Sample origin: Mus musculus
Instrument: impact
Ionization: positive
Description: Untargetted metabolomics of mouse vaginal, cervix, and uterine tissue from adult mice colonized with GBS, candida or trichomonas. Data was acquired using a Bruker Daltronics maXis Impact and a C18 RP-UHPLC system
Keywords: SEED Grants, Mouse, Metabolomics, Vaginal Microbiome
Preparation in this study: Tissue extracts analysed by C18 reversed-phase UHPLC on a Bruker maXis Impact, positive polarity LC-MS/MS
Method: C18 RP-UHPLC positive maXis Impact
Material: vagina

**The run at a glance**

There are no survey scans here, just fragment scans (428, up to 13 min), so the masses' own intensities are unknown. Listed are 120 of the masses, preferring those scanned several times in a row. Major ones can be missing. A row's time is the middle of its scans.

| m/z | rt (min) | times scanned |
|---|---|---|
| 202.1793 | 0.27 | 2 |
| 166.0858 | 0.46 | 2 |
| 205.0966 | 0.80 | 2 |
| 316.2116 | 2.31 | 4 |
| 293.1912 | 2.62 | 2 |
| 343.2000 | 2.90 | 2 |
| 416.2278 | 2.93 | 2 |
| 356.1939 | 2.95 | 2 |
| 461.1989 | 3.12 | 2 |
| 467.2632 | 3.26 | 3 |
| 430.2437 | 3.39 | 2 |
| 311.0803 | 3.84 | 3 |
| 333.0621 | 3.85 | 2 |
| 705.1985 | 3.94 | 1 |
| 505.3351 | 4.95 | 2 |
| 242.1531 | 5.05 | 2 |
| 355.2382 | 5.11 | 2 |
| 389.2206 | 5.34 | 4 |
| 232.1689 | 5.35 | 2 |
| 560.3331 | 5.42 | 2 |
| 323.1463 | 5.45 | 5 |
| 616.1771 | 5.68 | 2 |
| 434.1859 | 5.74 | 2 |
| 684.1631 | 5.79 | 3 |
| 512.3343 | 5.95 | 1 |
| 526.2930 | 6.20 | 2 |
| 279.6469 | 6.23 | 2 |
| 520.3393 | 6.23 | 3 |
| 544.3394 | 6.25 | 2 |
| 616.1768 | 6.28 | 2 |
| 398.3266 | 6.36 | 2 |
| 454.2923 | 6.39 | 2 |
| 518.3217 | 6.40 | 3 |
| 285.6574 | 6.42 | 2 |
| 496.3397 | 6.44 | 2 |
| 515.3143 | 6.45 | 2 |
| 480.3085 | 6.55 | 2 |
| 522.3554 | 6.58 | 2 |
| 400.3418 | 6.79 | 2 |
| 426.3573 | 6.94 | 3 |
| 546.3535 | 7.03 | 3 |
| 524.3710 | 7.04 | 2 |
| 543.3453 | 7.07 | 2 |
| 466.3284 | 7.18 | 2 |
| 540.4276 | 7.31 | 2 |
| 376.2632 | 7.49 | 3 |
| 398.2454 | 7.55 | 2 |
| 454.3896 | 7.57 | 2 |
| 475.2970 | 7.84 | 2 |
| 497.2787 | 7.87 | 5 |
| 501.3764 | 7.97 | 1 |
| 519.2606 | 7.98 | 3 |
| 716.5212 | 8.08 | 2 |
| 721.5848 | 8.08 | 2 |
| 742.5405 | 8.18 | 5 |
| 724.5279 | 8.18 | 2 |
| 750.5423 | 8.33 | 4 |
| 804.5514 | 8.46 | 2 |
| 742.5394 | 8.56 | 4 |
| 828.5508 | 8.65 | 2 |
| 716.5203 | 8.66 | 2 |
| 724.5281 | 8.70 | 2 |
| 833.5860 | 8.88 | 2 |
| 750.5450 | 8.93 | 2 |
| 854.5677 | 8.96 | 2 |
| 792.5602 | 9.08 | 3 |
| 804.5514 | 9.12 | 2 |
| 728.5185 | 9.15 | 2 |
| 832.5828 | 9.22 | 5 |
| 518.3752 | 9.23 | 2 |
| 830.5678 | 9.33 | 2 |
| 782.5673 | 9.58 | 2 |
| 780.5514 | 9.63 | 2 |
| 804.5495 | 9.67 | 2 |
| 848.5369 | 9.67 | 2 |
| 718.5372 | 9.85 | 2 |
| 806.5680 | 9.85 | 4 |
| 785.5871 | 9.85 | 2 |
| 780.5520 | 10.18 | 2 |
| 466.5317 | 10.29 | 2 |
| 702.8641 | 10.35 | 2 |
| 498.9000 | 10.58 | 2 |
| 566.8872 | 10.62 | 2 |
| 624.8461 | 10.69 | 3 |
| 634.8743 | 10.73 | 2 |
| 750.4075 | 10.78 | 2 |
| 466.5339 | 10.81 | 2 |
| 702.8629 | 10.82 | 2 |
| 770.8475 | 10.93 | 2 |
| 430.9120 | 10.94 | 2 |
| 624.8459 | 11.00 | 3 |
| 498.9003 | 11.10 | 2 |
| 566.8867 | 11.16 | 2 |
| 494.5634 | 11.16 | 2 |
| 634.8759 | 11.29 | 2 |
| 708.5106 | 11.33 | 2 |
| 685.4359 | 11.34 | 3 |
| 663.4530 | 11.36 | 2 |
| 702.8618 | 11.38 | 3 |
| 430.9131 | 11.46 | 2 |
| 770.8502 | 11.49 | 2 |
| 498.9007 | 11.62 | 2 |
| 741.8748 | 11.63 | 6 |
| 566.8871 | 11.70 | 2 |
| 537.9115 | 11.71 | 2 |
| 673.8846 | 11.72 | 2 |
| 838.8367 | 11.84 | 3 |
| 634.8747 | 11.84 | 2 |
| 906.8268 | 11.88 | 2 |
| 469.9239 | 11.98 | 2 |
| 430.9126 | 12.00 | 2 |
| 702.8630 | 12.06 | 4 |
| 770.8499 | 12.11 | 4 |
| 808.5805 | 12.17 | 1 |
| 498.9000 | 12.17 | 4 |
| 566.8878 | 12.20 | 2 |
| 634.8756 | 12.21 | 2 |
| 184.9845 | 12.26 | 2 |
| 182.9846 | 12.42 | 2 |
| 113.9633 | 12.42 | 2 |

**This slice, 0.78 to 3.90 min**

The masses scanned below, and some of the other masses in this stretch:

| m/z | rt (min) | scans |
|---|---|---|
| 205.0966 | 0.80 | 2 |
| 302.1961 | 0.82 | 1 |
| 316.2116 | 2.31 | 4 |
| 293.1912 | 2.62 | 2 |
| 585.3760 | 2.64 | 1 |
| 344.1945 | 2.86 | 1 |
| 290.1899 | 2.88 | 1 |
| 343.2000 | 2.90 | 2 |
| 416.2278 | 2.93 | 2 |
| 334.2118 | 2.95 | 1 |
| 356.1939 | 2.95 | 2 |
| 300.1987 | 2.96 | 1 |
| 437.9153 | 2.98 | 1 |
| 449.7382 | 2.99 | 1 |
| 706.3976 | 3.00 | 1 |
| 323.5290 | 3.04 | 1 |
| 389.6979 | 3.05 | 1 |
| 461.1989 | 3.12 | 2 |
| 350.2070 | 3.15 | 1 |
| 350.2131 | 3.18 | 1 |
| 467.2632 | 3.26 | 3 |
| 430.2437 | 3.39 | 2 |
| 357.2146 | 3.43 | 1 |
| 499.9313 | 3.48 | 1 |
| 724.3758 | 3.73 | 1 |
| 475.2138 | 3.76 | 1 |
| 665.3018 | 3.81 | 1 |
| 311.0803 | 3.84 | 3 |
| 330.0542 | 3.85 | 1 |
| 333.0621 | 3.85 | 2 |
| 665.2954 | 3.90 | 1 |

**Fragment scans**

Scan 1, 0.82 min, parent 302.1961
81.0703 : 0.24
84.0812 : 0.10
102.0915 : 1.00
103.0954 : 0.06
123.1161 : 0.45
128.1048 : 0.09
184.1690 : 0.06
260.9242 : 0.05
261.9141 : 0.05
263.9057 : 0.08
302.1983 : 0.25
Fragments: 123.1161 C9H15+, 102.0915 C5H12NO+, 84.0812 C5H10N+, 81.0703 C6H9+. Tentatively CC1(C)CC(OC(=O)CCC(=O)O)CC(C)(C)N1CCO (C15H27NO5, [M+H]+).
Chance of each structure for C15H27NO5 [M+H]+: CC1(C)CC(OC(=O)CCC(=O)O)CC(C)(C)N1CCO (0.65) | CC1(C)CC(O)CC(C)(C)N1CCOC(=O)CCC(=O)O (0.05) | CCON1C(C)(C)CC(OC(=O)CCC(=O)O)CC1(C)C (0.04) | CC(O)N1C(C)(C)CC(OC(=O)CCC(=O)O)CC1(C)C (0.03) | none of these (0.23)

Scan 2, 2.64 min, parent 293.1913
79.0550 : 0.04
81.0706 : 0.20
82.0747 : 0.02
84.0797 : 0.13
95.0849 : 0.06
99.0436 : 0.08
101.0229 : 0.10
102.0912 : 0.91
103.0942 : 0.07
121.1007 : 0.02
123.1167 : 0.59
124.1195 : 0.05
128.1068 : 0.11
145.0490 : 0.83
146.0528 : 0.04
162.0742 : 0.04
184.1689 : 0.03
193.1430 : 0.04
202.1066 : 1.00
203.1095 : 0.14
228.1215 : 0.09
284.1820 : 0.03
Small ions: 123.1167 C9H15+, 95.0849 C7H11+.

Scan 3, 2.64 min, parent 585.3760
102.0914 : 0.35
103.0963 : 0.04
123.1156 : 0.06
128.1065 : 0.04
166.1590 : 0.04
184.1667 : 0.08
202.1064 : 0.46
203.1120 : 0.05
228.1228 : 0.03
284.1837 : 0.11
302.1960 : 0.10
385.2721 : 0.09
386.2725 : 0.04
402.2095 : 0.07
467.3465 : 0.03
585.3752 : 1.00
Fragment formulas: 302.1960 C15H28NO5+, 202.1064 C9H16NO4+, 102.0914 C5H12NO+. Ion C30H53N2O9+, likely [M+H]+ of C30H52N2O9; structure open.

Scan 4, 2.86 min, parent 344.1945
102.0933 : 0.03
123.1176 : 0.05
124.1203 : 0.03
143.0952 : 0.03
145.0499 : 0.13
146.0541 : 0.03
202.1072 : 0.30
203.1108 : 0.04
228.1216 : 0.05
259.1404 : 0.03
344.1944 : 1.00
Ion formula probably C17H27N3NaO3+. Another ion of the same compound would help confirm this.

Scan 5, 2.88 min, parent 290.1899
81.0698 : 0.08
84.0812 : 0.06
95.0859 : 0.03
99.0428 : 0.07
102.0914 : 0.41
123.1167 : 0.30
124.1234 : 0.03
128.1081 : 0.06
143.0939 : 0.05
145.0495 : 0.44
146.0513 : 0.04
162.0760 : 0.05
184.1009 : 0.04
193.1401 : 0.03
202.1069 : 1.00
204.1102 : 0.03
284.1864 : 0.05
Small ions: 123.1167 C9H15+, 102.0914 C5H12NO+, 84.0812 C5H10N+, 81.0698 C6H9+.

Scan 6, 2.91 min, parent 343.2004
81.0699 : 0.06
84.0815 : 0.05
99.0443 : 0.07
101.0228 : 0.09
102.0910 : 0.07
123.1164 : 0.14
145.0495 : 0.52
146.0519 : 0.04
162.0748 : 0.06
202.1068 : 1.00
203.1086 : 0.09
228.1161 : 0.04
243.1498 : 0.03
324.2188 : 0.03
Small ions: 123.1164 C9H15+, 102.0910 C5H12NO+, 101.0228 C4H5O3+, 99.0443 C5H7O2+, 81.0699 C6H9+.

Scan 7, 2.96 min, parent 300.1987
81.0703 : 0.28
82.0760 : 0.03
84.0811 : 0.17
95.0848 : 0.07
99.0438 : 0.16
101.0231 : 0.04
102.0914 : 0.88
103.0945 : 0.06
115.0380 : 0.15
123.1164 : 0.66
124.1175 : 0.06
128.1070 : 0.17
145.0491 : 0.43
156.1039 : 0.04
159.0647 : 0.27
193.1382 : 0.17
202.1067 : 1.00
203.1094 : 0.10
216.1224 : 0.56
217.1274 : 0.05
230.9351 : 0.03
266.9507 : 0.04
Likely magnesium adduct ion: MgC12H31NO4Na+.

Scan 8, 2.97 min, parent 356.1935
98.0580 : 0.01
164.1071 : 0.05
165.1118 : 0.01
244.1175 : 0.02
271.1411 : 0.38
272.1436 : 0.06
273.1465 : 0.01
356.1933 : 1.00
Ion C18H27N3NaO3+, likely [M+Na]+ of C18H27N3O3; structure open. Another ion of the same compound would help confirm this.

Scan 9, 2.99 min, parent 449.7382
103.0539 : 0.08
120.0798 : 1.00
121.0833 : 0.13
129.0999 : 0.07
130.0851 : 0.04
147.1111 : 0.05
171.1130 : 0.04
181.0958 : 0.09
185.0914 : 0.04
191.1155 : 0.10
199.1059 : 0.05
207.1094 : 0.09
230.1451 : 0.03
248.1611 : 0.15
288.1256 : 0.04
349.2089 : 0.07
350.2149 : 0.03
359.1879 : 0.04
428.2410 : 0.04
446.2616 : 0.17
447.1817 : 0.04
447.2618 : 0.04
Small ions: 120.0798 C8H10N+, 103.0539 C8H7+. Possible markers: 120.0798 (phenylalanine immonium).

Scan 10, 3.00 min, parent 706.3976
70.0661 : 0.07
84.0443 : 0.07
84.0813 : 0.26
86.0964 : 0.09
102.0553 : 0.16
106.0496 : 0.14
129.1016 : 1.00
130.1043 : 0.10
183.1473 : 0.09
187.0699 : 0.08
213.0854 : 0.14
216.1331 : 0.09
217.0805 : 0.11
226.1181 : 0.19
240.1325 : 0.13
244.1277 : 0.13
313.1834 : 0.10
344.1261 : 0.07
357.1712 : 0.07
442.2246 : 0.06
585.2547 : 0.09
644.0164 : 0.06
Small ions: 129.1016 C6H13N2O+, 106.0496 C3H8NO3+, 102.0553 C4H8NO2+, 86.0964 C5H12N+, 84.0443 C4H6NO+.

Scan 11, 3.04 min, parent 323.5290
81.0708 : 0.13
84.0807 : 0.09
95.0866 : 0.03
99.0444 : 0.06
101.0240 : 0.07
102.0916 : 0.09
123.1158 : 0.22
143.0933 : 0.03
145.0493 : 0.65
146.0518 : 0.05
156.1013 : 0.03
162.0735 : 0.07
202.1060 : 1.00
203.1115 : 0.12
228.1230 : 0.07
Small ions: 102.0916 C5H12NO+, 99.0444 C5H7O2+, 84.0807 C5H10N+.

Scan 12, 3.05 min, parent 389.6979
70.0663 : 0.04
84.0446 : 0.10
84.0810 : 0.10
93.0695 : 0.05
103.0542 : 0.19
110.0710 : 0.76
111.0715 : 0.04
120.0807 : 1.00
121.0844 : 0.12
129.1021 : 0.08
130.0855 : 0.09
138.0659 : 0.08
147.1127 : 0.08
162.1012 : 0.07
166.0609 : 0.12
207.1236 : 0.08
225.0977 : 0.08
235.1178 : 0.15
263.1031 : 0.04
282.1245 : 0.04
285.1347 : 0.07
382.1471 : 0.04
Small ions: 120.0807 C8H10N+, 110.0710 C5H8N3+, 103.0542 C8H7+, 84.0810 C5H10N+, 84.0446 C4H6NO+. Possible markers: 120.0807 (phenylalanine immonium), 110.0710 (histidine immonium).

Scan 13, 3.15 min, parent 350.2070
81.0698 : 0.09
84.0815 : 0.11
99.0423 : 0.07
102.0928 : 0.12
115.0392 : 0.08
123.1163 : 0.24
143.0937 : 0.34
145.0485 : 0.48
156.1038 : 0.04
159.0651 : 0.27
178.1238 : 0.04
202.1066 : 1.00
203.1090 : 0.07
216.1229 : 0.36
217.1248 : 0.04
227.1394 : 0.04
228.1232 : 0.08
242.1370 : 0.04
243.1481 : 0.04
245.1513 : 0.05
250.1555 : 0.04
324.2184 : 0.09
Ion C18H28N3O4+, likely [M+H]+ of C18H27N3O4; structure open. A better scan would help confirm this.
Chance of each structure for C18H27N3O4 [M+H]+: Leu-Ala-Phe, CC(C)CC(N)C(=O)NC(C)C(=O)NC(Cc1ccccc1)C(=O)O (0.06) | Phe-Ala-Ile, CCC(C)C(NC(=O)C(C)NC(=O)C(N)Cc1ccccc1)C(=O)O (0.06) | Phe-Ile-Ala, CCC(C)C(NC(=O)C(N)Cc1ccccc1)C(=O)NC(C)C(=O)O (0.04) | Ala-Phe-Leu, CC(C)CC(NC(=O)C(Cc1ccccc1)NC(=O)C(C)N)C(=O)O (0.04) | Phe-Leu-Ala, CC(C)CC(NC(=O)C(N)Cc1ccccc1)C(=O)NC(C)C(=O)O (0.04) | none of these (0.76)

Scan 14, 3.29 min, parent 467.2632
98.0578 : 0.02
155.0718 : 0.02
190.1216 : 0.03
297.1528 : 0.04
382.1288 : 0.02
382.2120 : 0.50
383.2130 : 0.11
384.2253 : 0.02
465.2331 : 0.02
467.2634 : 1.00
Peaks explained: 382.2120 C22H28N3O3+, 297.1528 C11H22N4NaO4+, 190.1216 C12H16NO+. Ion formula probably C24H36N4NaO4+.
Chance of each structure for C24H36N4O4 [M+Na]+: CCCNC(=O)N(C)CC1Oc2ncc(C3=CCCC3)cc2C(=O)N(C(C)CO)CC1C (0.07) | CC(C)NC(=O)N1CCC(CC(=O)O)C(CCN2CC3CC(C2)c2cccc(=O)n2C3)C1 (0.04) | none of these (0.89)

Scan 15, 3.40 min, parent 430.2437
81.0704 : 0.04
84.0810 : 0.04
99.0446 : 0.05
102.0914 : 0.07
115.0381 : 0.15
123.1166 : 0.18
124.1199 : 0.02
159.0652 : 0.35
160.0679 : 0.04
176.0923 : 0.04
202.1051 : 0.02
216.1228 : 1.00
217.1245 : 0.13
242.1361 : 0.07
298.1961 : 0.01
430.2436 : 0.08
Fragments: 216.1228 C10H18NO4+, 159.0652 C7H11O4+, 123.1166 C9H15+, 115.0381 C5H7O3+, 102.0914 C5H12NO+, 99.0446 C5H7O2+. Likely COC(=O)CCC(=O)OCCN1C(C)(C)CC(OC(=O)CCC(=O)OC)CC1(C)C (C21H35NO8, [M+H]+). Likely class: Carboxylic acids and derivatives.
Chance of each structure for C21H35NO8 [M+H]+: COC(=O)CCC(=O)OCCN1C(C)(C)CC(OC(=O)CCC(=O)OC)CC1(C)C (0.78) | none of these (0.22)

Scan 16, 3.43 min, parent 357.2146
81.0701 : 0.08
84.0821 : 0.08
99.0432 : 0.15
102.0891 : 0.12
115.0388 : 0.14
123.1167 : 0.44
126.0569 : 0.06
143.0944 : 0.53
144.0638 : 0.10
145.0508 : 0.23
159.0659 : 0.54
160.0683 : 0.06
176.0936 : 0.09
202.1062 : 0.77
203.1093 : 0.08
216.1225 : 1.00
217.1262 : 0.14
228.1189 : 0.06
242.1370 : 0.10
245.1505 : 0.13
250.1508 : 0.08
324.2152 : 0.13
Likely magnesium adduct ion: MgC17H34N2O2Cl+.

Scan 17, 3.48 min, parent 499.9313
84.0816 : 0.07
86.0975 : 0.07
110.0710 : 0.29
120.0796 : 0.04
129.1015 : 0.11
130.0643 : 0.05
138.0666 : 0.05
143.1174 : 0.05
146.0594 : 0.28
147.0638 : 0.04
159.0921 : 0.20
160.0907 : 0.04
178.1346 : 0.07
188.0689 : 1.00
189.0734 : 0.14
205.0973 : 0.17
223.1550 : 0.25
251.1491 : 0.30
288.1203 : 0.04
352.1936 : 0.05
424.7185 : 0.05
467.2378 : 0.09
Small ions: 143.1174 C7H15N2O+, 130.0643 C9H8N+, 110.0710 C5H8N3+. Possible markers: 110.0710 (histidine immonium).

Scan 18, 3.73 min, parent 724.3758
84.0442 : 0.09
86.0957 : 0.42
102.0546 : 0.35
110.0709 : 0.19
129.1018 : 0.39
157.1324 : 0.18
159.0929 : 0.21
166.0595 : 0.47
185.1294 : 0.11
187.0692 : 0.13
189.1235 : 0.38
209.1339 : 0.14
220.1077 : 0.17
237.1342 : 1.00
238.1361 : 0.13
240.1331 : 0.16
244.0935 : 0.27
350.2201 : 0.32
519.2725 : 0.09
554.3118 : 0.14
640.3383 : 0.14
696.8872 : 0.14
Small ions: 129.1018 C6H13N2O+, 110.0709 C5H8N3+, 102.0546 C4H8NO2+, 86.0957 C5H12N+, 84.0442 C4H6NO+. Possible markers: 110.0709 (histidine immonium), 86.0957 (leucine or isoleucine immonium).

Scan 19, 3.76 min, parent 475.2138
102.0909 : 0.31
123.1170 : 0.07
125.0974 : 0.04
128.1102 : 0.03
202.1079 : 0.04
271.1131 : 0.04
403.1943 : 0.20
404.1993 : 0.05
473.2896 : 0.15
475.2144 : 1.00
Small ions: 123.1170 C9H15+, 102.0909 C5H12NO+.

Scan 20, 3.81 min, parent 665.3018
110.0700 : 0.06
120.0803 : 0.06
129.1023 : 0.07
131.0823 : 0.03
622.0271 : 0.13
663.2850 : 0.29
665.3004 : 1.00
Small ions: 129.1023 C6H13N2O+, 120.0803 C8H10N+. Possible markers: 120.0803 (phenylalanine immonium).

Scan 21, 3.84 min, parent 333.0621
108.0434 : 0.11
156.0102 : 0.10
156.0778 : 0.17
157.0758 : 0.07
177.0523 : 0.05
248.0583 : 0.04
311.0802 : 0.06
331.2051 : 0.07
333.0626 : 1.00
Likely Sulfadimethoxine, COc1cc(NS(=O)(=O)c2ccc(N)cc2)nc(OC)n1 or a close isomer (C12H14N4O4S, [M+Na]+). Likely class: Benzene and substituted derivatives.
Chance of each structure for C12H14N4O4S [M+Na]+: Sulfadimethoxine, COc1cc(NS(=O)(=O)c2ccc(N)cc2)nc(OC)n1 (0.36) | Sulfadoxine, COc1ncnc(NS(=O)(=O)c2ccc(N)cc2)c1OC (0.04) | none of these (0.60)

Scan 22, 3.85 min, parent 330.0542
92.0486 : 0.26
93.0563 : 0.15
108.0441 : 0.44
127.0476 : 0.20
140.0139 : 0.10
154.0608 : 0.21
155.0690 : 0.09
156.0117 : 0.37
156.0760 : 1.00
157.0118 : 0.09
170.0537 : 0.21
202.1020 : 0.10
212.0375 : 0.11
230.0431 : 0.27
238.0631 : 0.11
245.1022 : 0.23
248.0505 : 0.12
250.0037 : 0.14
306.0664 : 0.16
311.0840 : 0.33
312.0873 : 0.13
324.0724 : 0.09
Small ions: 156.0760 C6H10N3O2+, 108.0441 C6H6NO+, 92.0486 C6H6N+.

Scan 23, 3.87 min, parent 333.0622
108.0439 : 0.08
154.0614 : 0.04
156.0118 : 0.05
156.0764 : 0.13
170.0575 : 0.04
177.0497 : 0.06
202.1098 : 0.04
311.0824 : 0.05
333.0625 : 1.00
Fragments: 156.0764 C6H10N3O2+, 108.0439 C6H6NO+. Likely Sulfadimethoxine, COc1cc(NS(=O)(=O)c2ccc(N)cc2)nc(OC)n1 or a close isomer (C12H14N4O4S, [M+Na]+). Likely class: Benzene and substituted derivatives.
Chance of each structure for C12H14N4O4S [M+Na]+: Sulfadimethoxine, COc1cc(NS(=O)(=O)c2ccc(N)cc2)nc(OC)n1 (0.35) | Sulfadoxine, COc1ncnc(NS(=O)(=O)c2ccc(N)cc2)c1OC (0.04) | none of these (0.61)

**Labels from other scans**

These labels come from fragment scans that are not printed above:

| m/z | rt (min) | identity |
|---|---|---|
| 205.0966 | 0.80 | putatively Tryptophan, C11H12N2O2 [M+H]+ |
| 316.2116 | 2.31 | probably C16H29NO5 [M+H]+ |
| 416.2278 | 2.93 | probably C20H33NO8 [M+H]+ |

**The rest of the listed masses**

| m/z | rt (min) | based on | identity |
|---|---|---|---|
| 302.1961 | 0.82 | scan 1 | tentatively CC1(C)CC(OC(=O)CCC(=O)O)CC(C)(C)N1CCO, C15H27NO5 [M+H]+, usually a lab contaminant |
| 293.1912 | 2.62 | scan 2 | unknown |
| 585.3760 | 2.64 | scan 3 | probably C30H52N2O9 [M+H]+ |
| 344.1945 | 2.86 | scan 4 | tentatively C17H27N3NaO3+ |
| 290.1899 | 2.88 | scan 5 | unknown |
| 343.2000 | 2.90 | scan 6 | unknown |
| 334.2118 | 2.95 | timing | probably [M+H]+ of the molecule that gives 356.1939 (C18H27N3O3) |
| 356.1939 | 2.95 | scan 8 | probably C18H27N3O3 [M+Na]+ |
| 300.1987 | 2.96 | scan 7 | probably a magnesium adduct ion |
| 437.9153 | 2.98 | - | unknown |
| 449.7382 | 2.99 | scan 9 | unknown |
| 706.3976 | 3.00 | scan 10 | unknown |
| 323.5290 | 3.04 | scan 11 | unknown |
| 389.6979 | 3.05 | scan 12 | unknown |
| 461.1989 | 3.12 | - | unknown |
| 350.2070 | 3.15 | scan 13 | probably C18H27N3O4 [M+H]+ |
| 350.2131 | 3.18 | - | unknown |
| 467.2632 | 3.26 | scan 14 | tentatively C24H36N4NaO4+ |
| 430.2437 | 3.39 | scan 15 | likely COC(=O)CCC(=O)OCCN1C(C)(C)CC(OC(=O)CCC(=O)OC)CC1(C)C, C21H35NO8 [M+H]+, usually a lab contaminant |
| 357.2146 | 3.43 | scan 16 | probably a magnesium adduct ion |
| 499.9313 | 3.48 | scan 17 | unknown |
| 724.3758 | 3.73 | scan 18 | unknown |
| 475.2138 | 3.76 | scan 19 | unknown |
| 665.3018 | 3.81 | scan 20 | unknown |
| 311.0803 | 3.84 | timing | probably [M+H]+ of the molecule that gives 333.0621 (likely Sulfadimethoxine or an isomer), often an added standard |
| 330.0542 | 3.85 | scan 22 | unknown |
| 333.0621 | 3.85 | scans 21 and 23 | likely Sulfadimethoxine or an isomer, C12H14N4O4S [M+Na]+, often an added standard |
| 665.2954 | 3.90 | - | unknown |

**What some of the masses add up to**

- At 2.95 min, 2 masses probably come from one molecule, C18H27N3O3: 356.1939 [M+Na]+ and 334.2118 [M+H]+.
- At 3.85 min, 2 masses probably come from one molecule, likely Sulfadimethoxine or an isomer (C12H14N4O4S), often an added standard: 333.0621 [M+Na]+ and 311.0803 [M+H]+.